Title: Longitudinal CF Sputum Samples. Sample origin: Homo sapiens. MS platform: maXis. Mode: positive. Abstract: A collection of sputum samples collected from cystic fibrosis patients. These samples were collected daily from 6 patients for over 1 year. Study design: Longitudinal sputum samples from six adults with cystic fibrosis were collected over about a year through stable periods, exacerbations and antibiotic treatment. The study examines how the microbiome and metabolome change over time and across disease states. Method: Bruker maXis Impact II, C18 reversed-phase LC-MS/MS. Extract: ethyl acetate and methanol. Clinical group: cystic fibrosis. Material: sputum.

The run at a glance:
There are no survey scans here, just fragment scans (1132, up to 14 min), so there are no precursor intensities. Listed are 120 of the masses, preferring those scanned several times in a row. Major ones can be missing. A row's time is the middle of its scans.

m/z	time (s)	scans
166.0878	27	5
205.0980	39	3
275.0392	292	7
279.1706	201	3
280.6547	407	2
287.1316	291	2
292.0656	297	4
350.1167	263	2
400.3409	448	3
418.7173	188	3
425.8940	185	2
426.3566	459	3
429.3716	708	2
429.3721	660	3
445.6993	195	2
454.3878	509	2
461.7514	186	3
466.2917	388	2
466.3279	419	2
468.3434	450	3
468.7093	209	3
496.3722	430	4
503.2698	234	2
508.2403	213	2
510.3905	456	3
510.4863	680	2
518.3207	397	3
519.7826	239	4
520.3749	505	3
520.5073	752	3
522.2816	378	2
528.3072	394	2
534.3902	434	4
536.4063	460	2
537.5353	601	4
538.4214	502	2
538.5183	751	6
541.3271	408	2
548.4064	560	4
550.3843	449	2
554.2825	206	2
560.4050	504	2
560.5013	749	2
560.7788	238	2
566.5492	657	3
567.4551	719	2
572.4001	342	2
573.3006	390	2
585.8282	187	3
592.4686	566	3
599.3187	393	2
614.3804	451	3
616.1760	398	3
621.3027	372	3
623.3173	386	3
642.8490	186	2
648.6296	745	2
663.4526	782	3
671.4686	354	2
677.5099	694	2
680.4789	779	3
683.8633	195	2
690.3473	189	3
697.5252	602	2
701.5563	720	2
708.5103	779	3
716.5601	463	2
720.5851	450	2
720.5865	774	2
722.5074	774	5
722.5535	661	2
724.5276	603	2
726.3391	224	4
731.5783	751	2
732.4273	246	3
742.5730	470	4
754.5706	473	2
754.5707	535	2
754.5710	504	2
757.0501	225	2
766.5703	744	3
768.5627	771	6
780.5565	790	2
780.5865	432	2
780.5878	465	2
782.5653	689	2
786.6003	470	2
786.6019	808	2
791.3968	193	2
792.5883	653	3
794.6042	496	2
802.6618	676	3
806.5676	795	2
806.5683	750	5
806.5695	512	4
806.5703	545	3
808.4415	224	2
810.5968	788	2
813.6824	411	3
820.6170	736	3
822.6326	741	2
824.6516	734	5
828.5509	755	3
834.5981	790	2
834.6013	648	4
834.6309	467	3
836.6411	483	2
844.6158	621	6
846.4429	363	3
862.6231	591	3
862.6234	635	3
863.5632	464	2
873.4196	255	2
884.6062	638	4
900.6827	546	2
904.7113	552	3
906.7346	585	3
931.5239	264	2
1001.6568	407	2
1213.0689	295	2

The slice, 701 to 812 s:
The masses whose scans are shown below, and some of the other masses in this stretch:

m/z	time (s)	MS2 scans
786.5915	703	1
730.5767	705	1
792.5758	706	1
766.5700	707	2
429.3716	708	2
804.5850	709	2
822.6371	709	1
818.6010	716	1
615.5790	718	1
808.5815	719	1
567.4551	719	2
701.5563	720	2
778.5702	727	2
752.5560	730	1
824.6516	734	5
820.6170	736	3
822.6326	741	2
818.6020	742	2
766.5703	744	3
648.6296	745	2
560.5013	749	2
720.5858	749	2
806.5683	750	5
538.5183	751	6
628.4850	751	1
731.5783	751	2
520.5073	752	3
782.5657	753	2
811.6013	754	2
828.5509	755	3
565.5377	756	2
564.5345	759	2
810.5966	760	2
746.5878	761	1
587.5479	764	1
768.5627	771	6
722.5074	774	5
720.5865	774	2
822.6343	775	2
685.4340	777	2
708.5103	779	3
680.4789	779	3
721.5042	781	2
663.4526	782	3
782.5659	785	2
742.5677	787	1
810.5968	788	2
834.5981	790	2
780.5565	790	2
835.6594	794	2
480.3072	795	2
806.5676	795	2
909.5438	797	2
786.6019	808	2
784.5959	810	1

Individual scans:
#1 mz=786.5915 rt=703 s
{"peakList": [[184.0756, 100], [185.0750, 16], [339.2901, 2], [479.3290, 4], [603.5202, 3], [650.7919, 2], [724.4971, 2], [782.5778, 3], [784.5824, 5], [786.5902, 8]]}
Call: Tentatively the lipid PC 36:3 (C44H82NO8P, [M+H]+). The selected precursor is its M+2 isotope peak.

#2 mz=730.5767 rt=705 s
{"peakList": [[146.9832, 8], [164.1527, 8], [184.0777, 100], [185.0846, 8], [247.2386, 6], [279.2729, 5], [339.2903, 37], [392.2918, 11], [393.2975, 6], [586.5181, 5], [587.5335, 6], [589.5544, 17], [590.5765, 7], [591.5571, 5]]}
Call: Composition C41H81NO7P+; not identified further. Some main peaks are unassigned, so the spectrum may be mixed.

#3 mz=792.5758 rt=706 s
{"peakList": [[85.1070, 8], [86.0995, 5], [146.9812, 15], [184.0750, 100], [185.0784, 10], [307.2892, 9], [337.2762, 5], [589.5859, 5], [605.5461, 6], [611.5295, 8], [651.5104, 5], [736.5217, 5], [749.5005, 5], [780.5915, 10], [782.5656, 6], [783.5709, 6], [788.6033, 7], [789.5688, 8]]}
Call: Tentatively the lipid PC 34:1;O2 (C42H82NO10P, [M+H]+).
Peak formulas, by exact mass:
184.0750 = C12H10NO+
605.5461 = C39H73O4+
651.5104 = C39H72O5P+

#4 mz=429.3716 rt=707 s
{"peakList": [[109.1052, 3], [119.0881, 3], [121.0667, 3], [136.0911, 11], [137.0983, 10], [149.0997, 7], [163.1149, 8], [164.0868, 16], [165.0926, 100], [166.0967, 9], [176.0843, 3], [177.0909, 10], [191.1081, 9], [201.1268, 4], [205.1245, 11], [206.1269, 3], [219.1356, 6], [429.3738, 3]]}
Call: Composition C29H49O2+; not identified further. A better scan would help confirm this.

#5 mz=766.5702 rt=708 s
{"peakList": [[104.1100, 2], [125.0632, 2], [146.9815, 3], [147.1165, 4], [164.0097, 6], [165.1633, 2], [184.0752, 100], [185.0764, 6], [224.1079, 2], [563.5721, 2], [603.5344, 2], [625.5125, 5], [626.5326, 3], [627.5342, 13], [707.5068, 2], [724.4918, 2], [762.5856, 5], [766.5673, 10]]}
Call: Tentative composition C44H81NO7P+. Class: Glycerophospholipids.
Peak formulas, by exact mass:
164.0097 = C4H7NO4P+
184.0752 = C12H10NO+
627.5342 = C41H71O4+
766.5673 = C44H81NO7P+ precursor

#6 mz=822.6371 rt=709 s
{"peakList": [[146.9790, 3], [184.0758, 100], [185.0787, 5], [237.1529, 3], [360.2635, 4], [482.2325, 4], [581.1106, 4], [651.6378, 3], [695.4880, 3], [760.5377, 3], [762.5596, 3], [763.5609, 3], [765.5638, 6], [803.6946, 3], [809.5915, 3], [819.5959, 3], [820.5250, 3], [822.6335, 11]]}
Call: Ion C48H89NO7P+, likely [M+H]+ of C48H88NO7P; structure open. Class: Glycerophospholipids.
Peak formulas, by exact mass:
184.0758 = C12H10NO+
822.6335 = C48H89NO7P+ precursor

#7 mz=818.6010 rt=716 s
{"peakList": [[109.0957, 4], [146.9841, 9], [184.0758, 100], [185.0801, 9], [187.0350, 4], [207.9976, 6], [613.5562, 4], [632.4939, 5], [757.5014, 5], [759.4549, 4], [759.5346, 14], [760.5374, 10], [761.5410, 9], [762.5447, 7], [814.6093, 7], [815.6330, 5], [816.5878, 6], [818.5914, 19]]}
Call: Probably PC O-40:7, C48H84NO7P, as [M+H]+.
Peak formulas, by exact mass:
146.9841 = C4H4O4P+
184.0758 = C12H10NO+
613.5562 = C41H73O3+
759.5346 = C45H76O7P+ loss of C3H9N
760.5374 = C45H77O7P+•
762.5447 = C44H77NO7P+ loss of C4H8

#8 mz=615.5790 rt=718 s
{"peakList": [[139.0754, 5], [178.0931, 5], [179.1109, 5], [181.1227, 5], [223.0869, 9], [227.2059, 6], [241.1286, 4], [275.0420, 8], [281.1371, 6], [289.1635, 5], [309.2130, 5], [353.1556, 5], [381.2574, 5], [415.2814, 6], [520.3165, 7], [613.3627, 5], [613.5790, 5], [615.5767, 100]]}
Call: Composition C38H76N2NaO2+; not identified further. Another ion of the same compound would help confirm this.

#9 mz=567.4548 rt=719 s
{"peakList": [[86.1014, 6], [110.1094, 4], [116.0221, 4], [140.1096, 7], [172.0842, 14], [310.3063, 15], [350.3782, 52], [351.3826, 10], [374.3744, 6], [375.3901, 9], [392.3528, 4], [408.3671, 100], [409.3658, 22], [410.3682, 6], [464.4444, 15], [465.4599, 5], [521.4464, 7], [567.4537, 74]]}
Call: Ion C33H63N2O3S+, likely [M+H]+ of C33H62N2O3S; structure open. Class: Carboxylic acids and derivatives.
Peak formulas, by exact mass:
350.3782 = C24H48N+
392.3528 = C25H46NO2+
408.3671 = C26H50NS+
409.3658 = C26H49O3+
464.4444 = C30H58NO2+
521.4464 = C32H61N2OS+ loss of CH2O2
567.4537 = C33H63N2O3S+ precursor

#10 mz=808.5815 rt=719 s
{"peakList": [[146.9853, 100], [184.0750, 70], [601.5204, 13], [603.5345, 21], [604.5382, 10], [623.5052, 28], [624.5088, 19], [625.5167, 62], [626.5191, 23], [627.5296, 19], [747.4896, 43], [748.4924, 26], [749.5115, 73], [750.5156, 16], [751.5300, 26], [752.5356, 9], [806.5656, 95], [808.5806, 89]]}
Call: Tentative composition C44H84NNaO8P+. Class: Glycerophospholipids.
Peak formulas, by exact mass:
184.0750 = C12H10NO+
623.5052 = C41H67O4+
749.5115 = C41H75NaO8P+ loss of C3H9N
808.5806 = C44H84NNaO8P+ precursor

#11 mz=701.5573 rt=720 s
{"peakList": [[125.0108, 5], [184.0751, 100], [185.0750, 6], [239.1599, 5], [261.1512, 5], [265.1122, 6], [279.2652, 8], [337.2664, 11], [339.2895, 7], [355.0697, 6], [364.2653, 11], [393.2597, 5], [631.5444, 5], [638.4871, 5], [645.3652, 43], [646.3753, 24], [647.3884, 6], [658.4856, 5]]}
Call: Probably SM 34:2;O2, C39H77N2O6P, as [M+H]+.
Peak formulas, by exact mass:
184.0751 = C12H10NO+
339.2895 = C21H39O3+
364.2653 = C25H34NO+
638.4871 = C37H69NO5P+

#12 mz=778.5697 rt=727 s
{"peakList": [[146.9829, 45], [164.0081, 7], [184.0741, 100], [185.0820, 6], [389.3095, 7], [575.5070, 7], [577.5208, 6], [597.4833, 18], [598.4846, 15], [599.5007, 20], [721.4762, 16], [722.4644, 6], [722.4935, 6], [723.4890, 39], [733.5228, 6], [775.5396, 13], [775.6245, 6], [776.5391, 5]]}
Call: Ion C45H81NO7P+, likely [M+H]+ of C45H80NO7P; structure open. Class: Glycerophospholipids. A better scan would help confirm this.
Peak formulas, by exact mass:
146.9829 = C4H4O4P+
184.0741 = C5H15NO4P+
185.0820 = C9H13O4+
577.5208 = C37H69O4+
598.4846 = C38H64NO4+
599.5007 = C39H67O4+

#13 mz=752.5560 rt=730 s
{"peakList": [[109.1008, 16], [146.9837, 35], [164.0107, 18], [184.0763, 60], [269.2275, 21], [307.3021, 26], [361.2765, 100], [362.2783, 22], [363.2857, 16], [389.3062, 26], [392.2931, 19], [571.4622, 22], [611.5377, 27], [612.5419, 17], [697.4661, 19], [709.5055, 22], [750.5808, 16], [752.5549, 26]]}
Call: Tentative composition C43H79NO7P+. Class: Glycerophospholipids.
Peak formulas, by exact mass:
109.1008 = C8H13+
146.9837 = C4H4O4P+
164.0107 = C4H7NO4P+
184.0763 = C12H10NO+
269.2275 = C20H29+
361.2765 = C26H35N+•
389.3062 = C25H41O3+
611.5377 = C41H71O3+
709.5055 = C40H72NO7P+•
752.5549 = C43H79NO7P+ precursor

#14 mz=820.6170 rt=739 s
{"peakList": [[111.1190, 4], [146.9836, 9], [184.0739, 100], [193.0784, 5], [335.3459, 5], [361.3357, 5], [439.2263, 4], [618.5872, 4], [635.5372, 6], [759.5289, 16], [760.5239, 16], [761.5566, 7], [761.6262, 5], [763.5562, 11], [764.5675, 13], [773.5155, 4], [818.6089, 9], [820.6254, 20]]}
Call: Tentatively the lipid PC O-40:6 (C48H86NO7P, [M+H]+).
Peak formulas, by exact mass:
146.9836 = C4H4O4P+
184.0739 = C5H15NO4P+
764.5675 = C45H81O7P+•
820.6254 = C48H87NO7P+ precursor

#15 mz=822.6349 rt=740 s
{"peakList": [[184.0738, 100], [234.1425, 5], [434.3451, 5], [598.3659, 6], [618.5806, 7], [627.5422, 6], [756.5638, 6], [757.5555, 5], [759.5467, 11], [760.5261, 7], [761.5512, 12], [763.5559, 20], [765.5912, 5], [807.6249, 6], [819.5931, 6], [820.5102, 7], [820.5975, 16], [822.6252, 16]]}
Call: Probably PC O-40:5, C48H88NO7P, as [M+H]+.
Peak formulas, by exact mass:
184.0738 = C5H15NO4P+
618.5806 = C40H76NO3+
756.5638 = C46H79NO5P+

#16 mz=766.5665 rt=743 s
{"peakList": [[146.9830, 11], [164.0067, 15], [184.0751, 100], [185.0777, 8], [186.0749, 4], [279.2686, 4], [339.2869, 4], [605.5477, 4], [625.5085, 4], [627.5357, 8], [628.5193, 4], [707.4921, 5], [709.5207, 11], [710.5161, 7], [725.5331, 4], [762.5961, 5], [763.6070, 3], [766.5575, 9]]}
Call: Tentative composition C42H82NNaO7P+. Class: Glycerophospholipids.
Peak formulas, by exact mass:
146.9830 = C4H4O4P+
184.0751 = C12H10NO+
279.2686 = C19H35O+

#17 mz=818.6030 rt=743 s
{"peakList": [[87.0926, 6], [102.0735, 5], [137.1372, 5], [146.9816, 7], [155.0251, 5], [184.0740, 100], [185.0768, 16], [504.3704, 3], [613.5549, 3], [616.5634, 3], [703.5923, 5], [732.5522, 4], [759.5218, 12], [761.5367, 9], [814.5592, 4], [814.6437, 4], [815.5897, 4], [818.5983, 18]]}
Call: Ion C48H85NO7P+, likely [M+H]+ of C48H84NO7P; structure open. Class: Glycerophospholipids.
Peak formulas, by exact mass:
184.0740 = C5H15NO4P+
818.5983 = C48H85NO7P+ precursor

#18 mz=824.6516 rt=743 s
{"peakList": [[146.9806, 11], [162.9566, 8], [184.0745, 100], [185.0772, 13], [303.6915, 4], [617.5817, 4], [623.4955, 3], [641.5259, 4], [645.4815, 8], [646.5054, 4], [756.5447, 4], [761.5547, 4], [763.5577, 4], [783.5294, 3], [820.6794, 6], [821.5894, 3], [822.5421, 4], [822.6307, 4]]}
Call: Probably PC O-40:4, C48H90NO7P, as [M+H]+.
Peak formulas, by exact mass:
645.4815 = C36H70O7P+

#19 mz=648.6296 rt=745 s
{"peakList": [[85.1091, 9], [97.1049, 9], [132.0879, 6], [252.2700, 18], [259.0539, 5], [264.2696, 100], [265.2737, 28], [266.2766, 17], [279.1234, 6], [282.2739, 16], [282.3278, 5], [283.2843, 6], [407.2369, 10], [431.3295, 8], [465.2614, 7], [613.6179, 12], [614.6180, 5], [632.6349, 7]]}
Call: Tentative composition C42H82NO3+. Class: Sphingolipids.
Peak formulas, by exact mass:
252.2700 = C17H34N+
264.2696 = C18H34N+
613.6179 = C42H79NO+•

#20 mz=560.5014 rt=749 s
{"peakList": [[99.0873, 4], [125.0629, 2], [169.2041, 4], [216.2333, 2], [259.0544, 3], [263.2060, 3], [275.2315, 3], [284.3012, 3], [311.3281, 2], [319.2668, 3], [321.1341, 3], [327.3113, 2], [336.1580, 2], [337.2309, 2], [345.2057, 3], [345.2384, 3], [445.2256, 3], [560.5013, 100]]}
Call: Composition C34H67NNaO3+; not identified further. Another ion of the same compound would help confirm this.

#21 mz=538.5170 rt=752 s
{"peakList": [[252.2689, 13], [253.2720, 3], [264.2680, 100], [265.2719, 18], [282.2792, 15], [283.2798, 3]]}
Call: Lipid: Cer 18:1;O2/16:0 (C34H67NO3, [M+H]+).
Peak formulas, by exact mass:
252.2689 = C17H34N+
264.2680 = C18H34N+
282.2792 = C18H36NO+

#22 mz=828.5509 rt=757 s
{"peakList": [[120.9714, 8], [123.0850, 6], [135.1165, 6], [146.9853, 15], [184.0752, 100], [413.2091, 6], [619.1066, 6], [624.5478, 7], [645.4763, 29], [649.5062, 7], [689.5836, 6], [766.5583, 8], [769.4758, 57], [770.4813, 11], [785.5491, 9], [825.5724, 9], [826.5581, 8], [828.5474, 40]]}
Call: Composition C46H80NNaO8P+; not identified further. Class: Glycerophospholipids. Another ion of the same compound would help confirm this.
Peak formulas, by exact mass:
135.1165 = C10H15+
184.0752 = C12H10NO+
689.5836 = C45H78NaO3+
769.4758 = C43H71NaO8P+ loss of C3H9N
785.5491 = C45H79NaO7P+ loss of HNCO
828.5474 = C46H80NNaO8P+ precursor

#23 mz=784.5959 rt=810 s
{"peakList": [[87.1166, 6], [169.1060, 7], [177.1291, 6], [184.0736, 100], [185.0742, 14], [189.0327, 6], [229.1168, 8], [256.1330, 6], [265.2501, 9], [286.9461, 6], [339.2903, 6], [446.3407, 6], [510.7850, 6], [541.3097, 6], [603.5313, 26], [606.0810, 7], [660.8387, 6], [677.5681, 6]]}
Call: Tentatively the lipid SM 38:5;O3 (C43H79N2O7P, [M+NH4]+).
Peak formulas, by exact mass:
87.1166 = C6H15+
184.0736 = C5H15NO4P+
229.1168 = C10H17N2O4+
256.1330 = C16H18NO2+
446.3407 = C24H49NO4P+

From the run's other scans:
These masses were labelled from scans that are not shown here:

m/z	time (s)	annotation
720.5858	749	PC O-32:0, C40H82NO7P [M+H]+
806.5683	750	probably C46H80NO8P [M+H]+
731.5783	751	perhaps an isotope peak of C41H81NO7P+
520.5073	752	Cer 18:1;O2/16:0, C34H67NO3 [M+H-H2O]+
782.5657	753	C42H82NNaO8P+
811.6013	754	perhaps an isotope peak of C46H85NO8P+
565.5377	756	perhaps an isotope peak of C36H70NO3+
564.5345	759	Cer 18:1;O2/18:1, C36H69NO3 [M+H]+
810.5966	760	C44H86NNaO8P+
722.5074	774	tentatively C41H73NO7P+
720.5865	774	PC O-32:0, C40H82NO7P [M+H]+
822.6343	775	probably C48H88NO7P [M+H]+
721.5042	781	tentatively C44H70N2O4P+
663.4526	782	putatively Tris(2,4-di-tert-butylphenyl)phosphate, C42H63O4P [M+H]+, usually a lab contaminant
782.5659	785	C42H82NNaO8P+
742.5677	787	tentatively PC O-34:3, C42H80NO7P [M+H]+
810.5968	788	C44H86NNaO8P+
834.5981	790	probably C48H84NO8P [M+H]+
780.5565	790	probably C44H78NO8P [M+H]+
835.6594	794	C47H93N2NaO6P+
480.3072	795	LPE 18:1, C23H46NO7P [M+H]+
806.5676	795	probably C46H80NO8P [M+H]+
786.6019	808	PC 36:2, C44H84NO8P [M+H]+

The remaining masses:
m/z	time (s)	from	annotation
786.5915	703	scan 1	perhaps an isotope peak of C44H83NO8P+
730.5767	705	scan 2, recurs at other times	probably C41H81NO7P+ (the spectrum may be mixed) (perhaps background, or a peak's tail)
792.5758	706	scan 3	tentatively PC 34:1;O2, C42H82NO10P [M+H]+
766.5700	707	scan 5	tentatively C44H81NO7P+
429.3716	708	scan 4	probably C29H49O2+
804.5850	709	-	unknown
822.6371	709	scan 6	probably C48H88NO7P [M+H]+
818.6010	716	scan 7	likely PC O-40:7, C48H84NO7P [M+H]+
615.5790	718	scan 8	probably C38H76N2NaO2+
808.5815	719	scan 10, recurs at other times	tentatively C44H84NNaO8P+ (perhaps background, or a peak's tail)
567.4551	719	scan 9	probably C33H62N2O3S [M+H]+
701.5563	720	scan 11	likely SM 34:2;O2, C39H77N2O6P [M+H]+
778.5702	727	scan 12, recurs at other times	probably C45H80NO7P [M+H]+ (perhaps background, or a peak's tail)
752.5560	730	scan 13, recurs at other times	tentatively C43H79NO7P+ (perhaps background, or a peak's tail)
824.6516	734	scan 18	likely PC O-40:4, C48H90NO7P [M+H]+
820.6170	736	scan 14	tentatively PC O-40:6, C48H86NO7P [M+H]+
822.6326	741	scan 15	likely PC O-40:5, C48H88NO7P [M+H]+
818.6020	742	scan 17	probably C48H84NO7P [M+H]+
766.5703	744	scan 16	tentatively C42H82NNaO7P+
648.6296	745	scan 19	tentatively C42H82NO3+
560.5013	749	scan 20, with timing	probably [M+Na]+ of the molecule that gives 538.5183 (Cer 18:1;O2/16:0)
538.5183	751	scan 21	Cer 18:1;O2/16:0, C34H67NO3 [M+H]+
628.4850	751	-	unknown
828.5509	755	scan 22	probably C46H80NNaO8P+
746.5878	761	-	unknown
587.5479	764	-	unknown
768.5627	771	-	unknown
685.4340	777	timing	probably [M+Na]+ of the molecule that gives 663.4526 (putatively Tris(2,4-di-tert-butylphenyl)phosphate), usually a lab contaminant
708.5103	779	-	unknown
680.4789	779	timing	probably [M+NH4]+ of the molecule that gives 663.4526 (putatively Tris(2,4-di-tert-butylphenyl)phosphate), usually a lab contaminant
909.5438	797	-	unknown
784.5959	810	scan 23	tentatively SM 38:5;O3, C43H79N2O7P [M+NH4]+

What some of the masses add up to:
- At 751 s, 2 masses probably come from one molecule, Cer 18:1;O2/16:0 (C34H67NO3): 538.5183 [M+H]+ and 560.5013 [M+Na]+.
- At 782 s, 3 masses probably come from one molecule, putatively Tris(2,4-di-tert-butylphenyl)phosphate (C42H63O4P), usually a lab contaminant: 663.4526 [M+H]+, 685.4340 [M+Na]+ and 680.4789 [M+NH4]+.